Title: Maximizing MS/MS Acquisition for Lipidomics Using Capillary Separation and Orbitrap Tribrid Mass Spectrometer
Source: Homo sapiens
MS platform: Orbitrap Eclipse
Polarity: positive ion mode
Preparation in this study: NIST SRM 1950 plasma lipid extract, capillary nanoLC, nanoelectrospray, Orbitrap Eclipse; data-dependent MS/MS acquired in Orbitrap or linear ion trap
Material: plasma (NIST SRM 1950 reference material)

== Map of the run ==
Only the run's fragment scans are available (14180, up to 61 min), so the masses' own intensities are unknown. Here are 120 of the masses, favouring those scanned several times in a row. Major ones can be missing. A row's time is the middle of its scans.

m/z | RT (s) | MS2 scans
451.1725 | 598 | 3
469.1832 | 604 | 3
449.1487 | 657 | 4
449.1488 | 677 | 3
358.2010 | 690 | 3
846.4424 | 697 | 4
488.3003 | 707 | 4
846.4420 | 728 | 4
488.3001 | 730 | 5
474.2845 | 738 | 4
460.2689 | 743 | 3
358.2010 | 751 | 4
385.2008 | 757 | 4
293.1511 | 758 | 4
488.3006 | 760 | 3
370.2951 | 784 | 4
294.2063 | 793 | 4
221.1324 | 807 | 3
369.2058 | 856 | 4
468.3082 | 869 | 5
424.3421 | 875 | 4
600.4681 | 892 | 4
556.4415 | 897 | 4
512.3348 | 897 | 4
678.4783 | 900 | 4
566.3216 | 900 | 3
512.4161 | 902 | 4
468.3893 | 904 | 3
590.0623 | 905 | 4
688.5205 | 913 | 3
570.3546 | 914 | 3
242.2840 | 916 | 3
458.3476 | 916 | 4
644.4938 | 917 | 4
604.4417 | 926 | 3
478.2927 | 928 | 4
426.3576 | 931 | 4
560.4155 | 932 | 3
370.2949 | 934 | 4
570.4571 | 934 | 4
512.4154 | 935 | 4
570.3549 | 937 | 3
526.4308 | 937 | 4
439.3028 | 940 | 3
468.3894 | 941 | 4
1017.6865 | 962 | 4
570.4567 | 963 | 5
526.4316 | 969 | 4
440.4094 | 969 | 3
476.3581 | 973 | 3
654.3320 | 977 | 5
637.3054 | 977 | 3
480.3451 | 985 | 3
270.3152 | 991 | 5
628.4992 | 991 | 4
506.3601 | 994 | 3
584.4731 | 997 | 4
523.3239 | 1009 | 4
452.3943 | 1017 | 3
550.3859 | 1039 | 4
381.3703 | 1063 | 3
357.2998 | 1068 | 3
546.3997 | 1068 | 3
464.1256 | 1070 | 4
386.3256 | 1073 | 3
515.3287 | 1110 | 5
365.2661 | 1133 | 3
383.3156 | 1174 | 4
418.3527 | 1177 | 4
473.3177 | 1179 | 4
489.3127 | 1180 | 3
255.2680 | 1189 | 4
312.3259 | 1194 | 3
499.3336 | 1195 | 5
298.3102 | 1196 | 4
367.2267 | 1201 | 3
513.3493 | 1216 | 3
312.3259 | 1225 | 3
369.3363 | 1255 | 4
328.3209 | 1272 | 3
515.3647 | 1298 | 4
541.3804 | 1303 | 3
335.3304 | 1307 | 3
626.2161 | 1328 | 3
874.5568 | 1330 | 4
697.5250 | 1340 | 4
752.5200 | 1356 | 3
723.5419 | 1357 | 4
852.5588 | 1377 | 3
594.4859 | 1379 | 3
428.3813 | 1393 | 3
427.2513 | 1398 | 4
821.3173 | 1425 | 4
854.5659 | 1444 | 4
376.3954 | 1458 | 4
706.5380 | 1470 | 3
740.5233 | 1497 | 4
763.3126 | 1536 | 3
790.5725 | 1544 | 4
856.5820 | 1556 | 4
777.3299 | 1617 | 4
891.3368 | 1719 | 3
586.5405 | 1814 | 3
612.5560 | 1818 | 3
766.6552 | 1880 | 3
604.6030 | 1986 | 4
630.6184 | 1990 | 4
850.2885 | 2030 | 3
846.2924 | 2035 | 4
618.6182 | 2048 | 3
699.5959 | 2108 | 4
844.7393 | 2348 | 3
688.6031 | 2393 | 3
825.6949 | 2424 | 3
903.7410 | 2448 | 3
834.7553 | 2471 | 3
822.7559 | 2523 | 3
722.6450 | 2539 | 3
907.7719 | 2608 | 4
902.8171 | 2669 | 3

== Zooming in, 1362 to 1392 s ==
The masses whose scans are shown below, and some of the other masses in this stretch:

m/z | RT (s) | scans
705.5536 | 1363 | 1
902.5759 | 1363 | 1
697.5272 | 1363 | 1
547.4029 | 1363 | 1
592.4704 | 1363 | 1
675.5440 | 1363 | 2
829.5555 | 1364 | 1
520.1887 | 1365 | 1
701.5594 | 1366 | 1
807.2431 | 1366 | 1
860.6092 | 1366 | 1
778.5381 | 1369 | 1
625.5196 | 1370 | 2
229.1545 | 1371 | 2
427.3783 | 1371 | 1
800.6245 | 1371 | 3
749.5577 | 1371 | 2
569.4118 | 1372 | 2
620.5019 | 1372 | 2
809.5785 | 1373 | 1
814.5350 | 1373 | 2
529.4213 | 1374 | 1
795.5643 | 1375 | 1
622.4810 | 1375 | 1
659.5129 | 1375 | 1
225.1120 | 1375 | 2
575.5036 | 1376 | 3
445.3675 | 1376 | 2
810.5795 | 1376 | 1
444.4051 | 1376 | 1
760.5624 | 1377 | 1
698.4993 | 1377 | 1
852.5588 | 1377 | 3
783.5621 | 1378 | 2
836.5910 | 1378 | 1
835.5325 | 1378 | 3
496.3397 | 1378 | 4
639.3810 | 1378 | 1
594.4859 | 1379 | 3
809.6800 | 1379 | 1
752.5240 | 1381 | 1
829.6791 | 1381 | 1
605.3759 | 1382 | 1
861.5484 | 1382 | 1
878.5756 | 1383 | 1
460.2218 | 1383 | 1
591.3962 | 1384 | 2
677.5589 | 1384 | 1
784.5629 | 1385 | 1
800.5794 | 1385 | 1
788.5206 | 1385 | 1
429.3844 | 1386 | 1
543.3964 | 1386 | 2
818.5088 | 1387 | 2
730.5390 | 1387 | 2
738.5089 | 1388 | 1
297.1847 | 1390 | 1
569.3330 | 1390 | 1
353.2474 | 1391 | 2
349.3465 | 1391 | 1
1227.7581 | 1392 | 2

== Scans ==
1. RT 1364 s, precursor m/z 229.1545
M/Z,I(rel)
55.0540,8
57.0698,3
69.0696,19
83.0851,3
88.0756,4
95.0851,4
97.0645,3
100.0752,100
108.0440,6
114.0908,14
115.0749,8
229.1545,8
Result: Tentative composition C11H21N2O3+.
Peak formulas, by exact mass: 55.0540: C4H7+; 69.0696: C5H9+; 88.0756: C4H10NO+; 100.0752: C5H10NO+; 108.0440: C6H6NO+; 114.0908: C6H12NO+; 115.0749: C6H11O2+; 229.1545: C11H21N2O3+ (precursor)

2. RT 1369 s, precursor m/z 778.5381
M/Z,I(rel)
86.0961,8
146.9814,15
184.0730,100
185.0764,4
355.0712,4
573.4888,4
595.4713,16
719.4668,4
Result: Ion formula C42H78NNaO8P+; adduct and structure open.
Peak formulas, by exact mass: 86.0961: C5H12N+; 146.9814: C2H5NaO4P+; 595.4713: C39H63O4+

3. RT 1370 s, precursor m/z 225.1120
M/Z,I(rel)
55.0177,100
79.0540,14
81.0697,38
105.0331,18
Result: Ion formula C12H17O4+; adduct and structure open.
Peak formulas, by exact mass: 55.0177: C3H3O+; 79.0540: C6H7+; 81.0697: C6H9+; 105.0331: C7H5O+

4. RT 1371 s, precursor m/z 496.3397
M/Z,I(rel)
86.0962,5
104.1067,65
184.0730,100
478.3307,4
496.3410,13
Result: Fragments are those of a lysophosphatidylcholine. Mass fits LPC 16:0, C24H50NO7P, as [M+H]+.
Peak formulas, by exact mass: 86.0962: C5H12N+; 104.1067: C5H14NO+; 184.0730: C5H15NO4P+; 496.3410: C24H51NO7P+ (precursor)

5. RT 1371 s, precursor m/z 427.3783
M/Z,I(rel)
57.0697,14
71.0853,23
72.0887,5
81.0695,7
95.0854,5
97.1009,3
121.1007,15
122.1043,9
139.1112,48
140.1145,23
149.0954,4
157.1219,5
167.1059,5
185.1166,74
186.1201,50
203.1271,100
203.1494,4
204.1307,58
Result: Ion C26H51O4+, likely [M+H]+ of C26H50O4; structure open.
Peak formulas, by exact mass: 57.0697: C4H9+; 71.0853: C5H11+; 81.0695: C6H9+; 95.0854: C7H11+; 121.1007: C9H13+; 139.1112: C9H15O+; 157.1219: C9H17O2+; 167.1059: C10H15O2+; 185.1166: C10H17O3+; 203.1271: C10H19O4+
Candidates for C26H50O4 [M+H]+, with the chance of each: bis (2ethylhexyl) sebacate, CCCCC(CC)COC(=O)CCCCCCCCC(=O)OCC(CC)CCCC (0.10); Dioctyl sebacate, CCCCCCCCOC(=O)CCCCCCCCC(=O)OCCCCCCCC (0.10); bis(6-methylheptyl) decanedioate, CC(C)CCCCCOC(=O)CCCCCCCCC(=O)OCCCCCC(C)C (0.03); not listed (0.77)

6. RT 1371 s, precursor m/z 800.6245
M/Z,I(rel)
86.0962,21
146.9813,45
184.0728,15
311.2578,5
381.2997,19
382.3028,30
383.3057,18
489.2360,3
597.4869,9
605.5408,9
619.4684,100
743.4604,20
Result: Tentative composition C45H86NO10+. This spectrum alone may not be enough to confirm it.

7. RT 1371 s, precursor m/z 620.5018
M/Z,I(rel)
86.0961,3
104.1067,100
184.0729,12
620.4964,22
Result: Lipid LPC O-26:1 (C34H70NO6P, [M+H]+); chains and positions are not fixed.
Peak formulas, by exact mass: 104.1067: C5H14NO+; 184.0729: C5H15NO4P+; 620.4964: C34H71NO6P+ (precursor)

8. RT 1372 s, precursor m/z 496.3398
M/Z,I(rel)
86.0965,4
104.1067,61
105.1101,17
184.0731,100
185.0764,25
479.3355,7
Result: [M+H]+ of LPC 16:0, C24H50NO7P (rule-based lipid annotation).
Peak formulas, by exact mass: 104.1067: C5H14NO+; 184.0731: C5H15NO4P+

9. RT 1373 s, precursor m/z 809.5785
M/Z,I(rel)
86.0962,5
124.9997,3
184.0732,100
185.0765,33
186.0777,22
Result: Tentative composition C45H82N2O8P+.
Peak formulas, by exact mass: 86.0962: C5H12N+; 184.0732: C5H15NO4P+

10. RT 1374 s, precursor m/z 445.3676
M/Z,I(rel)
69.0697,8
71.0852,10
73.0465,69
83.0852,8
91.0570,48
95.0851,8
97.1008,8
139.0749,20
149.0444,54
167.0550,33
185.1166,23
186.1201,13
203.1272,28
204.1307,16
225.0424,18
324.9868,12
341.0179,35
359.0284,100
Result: Reads as siloxane background ion.

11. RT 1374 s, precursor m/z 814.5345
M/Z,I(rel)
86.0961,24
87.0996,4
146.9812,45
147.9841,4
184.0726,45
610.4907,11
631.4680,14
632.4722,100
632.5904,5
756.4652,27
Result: Ion C45H78NNaO8P+, likely [M+Na]+ of C45H78NO8P; structure open. A better scan would help confirm this.
Peak formulas, by exact mass: 86.0961: C5H12N+; 146.9812: C2H5NaO4P+; 610.4907: C34H70NNaO4P+; 756.4652: C42H70NaO8P+•

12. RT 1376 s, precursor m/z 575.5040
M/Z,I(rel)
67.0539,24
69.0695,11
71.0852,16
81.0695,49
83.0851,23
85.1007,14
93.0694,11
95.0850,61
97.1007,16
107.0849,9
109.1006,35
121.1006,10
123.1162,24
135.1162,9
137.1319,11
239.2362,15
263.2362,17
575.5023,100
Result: Ion formula C37H67O4+; adduct and structure open. Class: Glycerolipids.
Peak formulas, by exact mass: 67.0539: C5H7+; 69.0695: C5H9+; 71.0852: C5H11+; 81.0695: C6H9+; 83.0851: C6H11+; 85.1007: C6H13+; 93.0694: C7H9+; 95.0850: C7H11+; 97.1007: C7H13+; 107.0849: C8H11+; 109.1006: C8H13+; 121.1006: C9H13+; 123.1162: C9H15+; 135.1162: C10H15+; 137.1319: C10H17+; 239.2362: C16H31O+; 263.2362: C18H31O+; 575.5023: C37H67O4+ (precursor)

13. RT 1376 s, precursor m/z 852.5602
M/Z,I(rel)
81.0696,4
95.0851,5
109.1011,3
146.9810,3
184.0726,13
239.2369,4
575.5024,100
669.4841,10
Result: Ion C43H83NO13P+, likely [M+NH4]+ of C43H79O13P; structure open. Class: Glycerophospholipids.
Peak formulas, by exact mass: 95.0851: C7H11+; 184.0726: C5H15NO4P+; 575.5024: C37H67O4+; 669.4841: C38H70O7P+

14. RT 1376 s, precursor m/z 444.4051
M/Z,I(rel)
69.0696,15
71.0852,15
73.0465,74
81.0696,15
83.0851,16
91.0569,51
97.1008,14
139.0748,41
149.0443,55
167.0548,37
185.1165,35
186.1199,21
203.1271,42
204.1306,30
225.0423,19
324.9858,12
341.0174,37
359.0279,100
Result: Ion C26H54NO4+, likely [M+NH4]+ of C26H50O4; structure open. Some main peaks are unassigned, so the spectrum may be mixed.

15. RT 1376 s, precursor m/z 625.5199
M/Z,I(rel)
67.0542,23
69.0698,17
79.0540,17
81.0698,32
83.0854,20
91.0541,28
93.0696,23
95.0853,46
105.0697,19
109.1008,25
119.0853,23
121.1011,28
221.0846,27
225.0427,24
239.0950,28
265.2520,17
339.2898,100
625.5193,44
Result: Ion formula C41H69O4+; adduct and structure open.
Peak formulas, by exact mass: 67.0542: C5H7+; 69.0698: C5H9+; 79.0540: C6H7+; 81.0698: C6H9+; 83.0854: C6H11+; 91.0541: C7H7+; 93.0696: C7H9+; 95.0853: C7H11+; 105.0697: C8H9+; 109.1008: C8H13+; 119.0853: C9H11+; 121.1011: C9H13+; 265.2520: C18H33O+; 625.5193: C41H69O4+ (precursor)

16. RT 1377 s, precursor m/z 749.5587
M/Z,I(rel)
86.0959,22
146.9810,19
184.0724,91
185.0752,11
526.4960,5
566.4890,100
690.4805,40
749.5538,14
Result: Ion formula C41H79N2NaO6P+; adduct and structure open.
Peak formulas, by exact mass: 86.0959: C5H12N+; 146.9810: C2H5NaO4P+; 690.4805: C38H70NNaO6P+ loss of C3H9N; 749.5538: C41H79N2NaO6P+ (precursor)

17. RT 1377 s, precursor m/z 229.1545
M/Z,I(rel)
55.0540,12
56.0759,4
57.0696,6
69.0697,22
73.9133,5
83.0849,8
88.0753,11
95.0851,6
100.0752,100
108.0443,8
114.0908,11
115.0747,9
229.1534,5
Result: Tentative composition C11H21N2O3+.
Peak formulas, by exact mass: 55.0540: C4H7+; 57.0696: C4H9+; 69.0697: C5H9+; 83.0849: C6H11+; 88.0753: C4H10NO+; 95.0851: C7H11+; 100.0752: C5H10NO+; 108.0443: C6H6NO+; 114.0908: C6H12NO+; 115.0747: C6H11O2+; 229.1534: C11H21N2O3+ (precursor)

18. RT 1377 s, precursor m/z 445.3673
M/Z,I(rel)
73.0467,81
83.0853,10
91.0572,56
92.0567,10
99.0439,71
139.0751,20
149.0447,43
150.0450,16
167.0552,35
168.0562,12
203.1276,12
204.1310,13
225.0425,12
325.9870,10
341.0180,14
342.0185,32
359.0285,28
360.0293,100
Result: Reads as siloxane background ion. A better scan would help confirm this.

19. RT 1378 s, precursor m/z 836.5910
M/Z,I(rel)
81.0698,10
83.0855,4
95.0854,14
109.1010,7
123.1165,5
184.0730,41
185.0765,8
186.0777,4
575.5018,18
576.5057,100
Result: Low-mass fragments fit 109.1010 C8H13+, 95.0854 C7H11+, 81.0698 C6H9+.

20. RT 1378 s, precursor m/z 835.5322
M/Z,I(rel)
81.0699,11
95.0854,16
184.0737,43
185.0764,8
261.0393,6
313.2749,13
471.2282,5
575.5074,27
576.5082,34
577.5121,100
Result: Appears at about the same time as scan 13, and together they fit one molecule, C43H79O13P, as [M+NH4]+ there and [M+H]+ here. Going by this scan only: Low-mass fragments fit 95.0854 C7H11+, 81.0699 C6H9+.

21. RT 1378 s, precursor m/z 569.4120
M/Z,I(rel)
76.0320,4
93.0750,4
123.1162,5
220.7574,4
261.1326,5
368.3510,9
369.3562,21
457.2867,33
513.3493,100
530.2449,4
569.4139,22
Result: Tentative composition C36H58O3P+. A better scan would help confirm this.
Peak formulas, by exact mass: 123.1162: C9H15+; 457.2867: C28H42O3P+; 513.3493: C32H50O3P+ loss of C4H8; 569.4139: C36H58O3P+ (precursor)
Candidates for C36H57O3P [M+H]+, with the chance of each: CCCCC(CC)COp1oc2c(C(C)(C)C)cc(C(C)(C)C)cc2c2cc(C(C)(C)C)cc(C(C)(C)C)c2o1 (0.17); CCCCC(CC)COp1oc2c(C(C)(C)C)cc(CC(C)C)cc2c2cc(CC(C)C)cc(C(C)(C)C)c2o1 (0.03); not listed (0.80)

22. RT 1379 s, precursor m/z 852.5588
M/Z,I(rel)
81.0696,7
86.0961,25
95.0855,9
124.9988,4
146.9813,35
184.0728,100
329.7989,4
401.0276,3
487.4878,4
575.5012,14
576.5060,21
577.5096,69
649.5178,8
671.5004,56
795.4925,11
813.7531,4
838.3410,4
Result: Ion formula C43H83NO13P+; adduct and structure open. A better scan would help confirm this.
Peak formulas, by exact mass: 81.0696: C6H9+; 95.0855: C7H11+; 124.9988: C2H6O4P+; 184.0728: C5H15NO4P+; 575.5012: C37H67O4+; 671.5004: C38H72O7P+

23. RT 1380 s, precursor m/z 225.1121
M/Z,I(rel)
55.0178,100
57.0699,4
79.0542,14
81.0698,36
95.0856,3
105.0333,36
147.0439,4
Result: Ion formula C12H17O4+; adduct and structure open.
Peak formulas, by exact mass: 55.0178: C3H3O+; 79.0542: C6H7+; 81.0698: C6H9+; 105.0333: C7H5O+; 147.0439: C9H7O2+

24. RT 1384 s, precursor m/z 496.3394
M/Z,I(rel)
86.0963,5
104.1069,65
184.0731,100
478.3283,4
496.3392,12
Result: LPC 16:0, C24H50NO7P, [M+H]+; lysophosphatidylcholine by its class-specific fragments.
Peak formulas, by exact mass: 86.0963: C5H12N+; 104.1069: C5H14NO+; 184.0731: C5H15NO4P+; 478.3283: C24H49NO6P+ loss of H2O; 496.3392: C24H51NO7P+ (precursor)

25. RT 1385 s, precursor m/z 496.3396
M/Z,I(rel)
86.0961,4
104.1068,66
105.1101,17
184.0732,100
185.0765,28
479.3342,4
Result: [M+H]+ of LPC 16:0, C24H50NO7P (rule-based lipid annotation).
Peak formulas, by exact mass: 86.0961: C5H12N+; 104.1068: C5H14NO+; 184.0732: C5H15NO4P+

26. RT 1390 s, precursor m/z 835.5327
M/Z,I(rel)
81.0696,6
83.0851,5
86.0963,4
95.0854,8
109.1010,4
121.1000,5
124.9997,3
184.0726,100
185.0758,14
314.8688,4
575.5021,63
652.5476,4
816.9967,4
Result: This mass peaks at the same time as that of scan 13, and the two masses fit one molecule, C43H79O13P, as [M+NH4]+ there and [M+H]+ here. Going by this scan only: Low-mass fragments fit 95.0854 C7H11+, 81.0696 C6H9+.

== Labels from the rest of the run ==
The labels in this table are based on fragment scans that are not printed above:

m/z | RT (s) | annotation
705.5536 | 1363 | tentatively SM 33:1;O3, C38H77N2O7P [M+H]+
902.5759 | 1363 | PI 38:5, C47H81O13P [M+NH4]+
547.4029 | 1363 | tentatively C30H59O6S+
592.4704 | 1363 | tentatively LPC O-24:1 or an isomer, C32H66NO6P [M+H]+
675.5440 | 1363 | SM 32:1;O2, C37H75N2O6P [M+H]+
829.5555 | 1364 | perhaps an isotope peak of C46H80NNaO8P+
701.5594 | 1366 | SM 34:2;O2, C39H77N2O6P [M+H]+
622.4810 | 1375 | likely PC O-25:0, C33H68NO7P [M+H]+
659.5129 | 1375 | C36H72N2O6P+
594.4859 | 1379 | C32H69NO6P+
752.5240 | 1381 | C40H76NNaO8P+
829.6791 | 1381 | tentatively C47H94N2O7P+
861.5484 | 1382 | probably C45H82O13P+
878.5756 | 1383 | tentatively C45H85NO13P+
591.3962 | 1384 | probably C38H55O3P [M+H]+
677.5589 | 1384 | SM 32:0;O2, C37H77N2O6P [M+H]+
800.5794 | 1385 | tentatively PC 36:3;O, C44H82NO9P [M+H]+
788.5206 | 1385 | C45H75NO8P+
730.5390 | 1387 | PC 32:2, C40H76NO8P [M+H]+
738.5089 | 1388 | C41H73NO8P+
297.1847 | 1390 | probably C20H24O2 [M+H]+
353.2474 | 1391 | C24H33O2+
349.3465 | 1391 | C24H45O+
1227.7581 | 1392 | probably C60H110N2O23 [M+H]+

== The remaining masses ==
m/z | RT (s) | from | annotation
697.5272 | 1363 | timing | probably [M+Na]+ of the molecule that gives 675.5440 (SM 32:1;O2)
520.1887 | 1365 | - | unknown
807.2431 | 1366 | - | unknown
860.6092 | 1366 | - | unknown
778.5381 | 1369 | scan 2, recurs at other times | C42H78NNaO8P+ (perhaps background, or a peak's tail)
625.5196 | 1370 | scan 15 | C41H69O4+
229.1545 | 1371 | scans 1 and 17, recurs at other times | tentatively C11H21N2O3+ (perhaps background, or a peak's tail)
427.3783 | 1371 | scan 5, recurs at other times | probably C26H50O4 [M+H]+ (perhaps background, or a peak's tail)
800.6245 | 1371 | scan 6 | tentatively C45H86NO10+
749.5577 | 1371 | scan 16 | C41H79N2NaO6P+
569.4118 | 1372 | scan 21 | tentatively C36H58O3P+
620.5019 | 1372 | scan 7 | LPC O-26:1, C34H70NO6P [M+H]+
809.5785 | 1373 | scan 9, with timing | probably [M+NH4]+ of the molecule that gives 814.5350 (C45H78NO8P)
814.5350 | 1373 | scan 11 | probably C45H78NO8P [M+Na]+
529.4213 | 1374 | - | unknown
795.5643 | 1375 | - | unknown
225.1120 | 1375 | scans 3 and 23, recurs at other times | C12H17O4+ (perhaps background, or a peak's tail)
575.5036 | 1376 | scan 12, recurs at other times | C37H67O4+ (perhaps background, or a peak's tail)
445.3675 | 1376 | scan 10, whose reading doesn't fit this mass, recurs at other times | unknown (perhaps background, or a peak's tail)
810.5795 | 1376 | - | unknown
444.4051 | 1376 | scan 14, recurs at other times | probably C26H50O4 [M+NH4]+ (the spectrum may be mixed) (perhaps background, or a peak's tail)
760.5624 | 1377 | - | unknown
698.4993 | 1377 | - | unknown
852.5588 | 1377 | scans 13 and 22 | probably C43H79O13P [M+NH4]+
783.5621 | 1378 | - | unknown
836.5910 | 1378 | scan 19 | unknown
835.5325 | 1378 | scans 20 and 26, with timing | probably [M+H]+ of the molecule that gives 852.5588 (C43H79O13P)
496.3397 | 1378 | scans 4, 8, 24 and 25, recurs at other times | LPC 16:0, C24H50NO7P [M+H]+ (perhaps background, or a peak's tail)
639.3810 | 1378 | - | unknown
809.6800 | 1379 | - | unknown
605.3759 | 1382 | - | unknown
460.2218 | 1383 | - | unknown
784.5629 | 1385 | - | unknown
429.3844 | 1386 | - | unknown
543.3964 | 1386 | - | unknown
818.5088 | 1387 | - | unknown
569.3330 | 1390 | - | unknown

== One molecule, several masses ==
- At 1363 s, 2 masses probably come from one molecule, SM 32:1;O2 (C37H75N2O6P): 675.5440 [M+H]+ and 697.5272 [M+Na]+.
- At 1373 s, 2 masses probably come from one molecule, C45H78NO8P: 814.5350 [M+Na]+ and 809.5785 [M+NH4]+.
- At 1377 s, 2 masses probably come from one molecule, C43H79O13P: 852.5588 [M+NH4]+ and 835.5325 [M+H]+.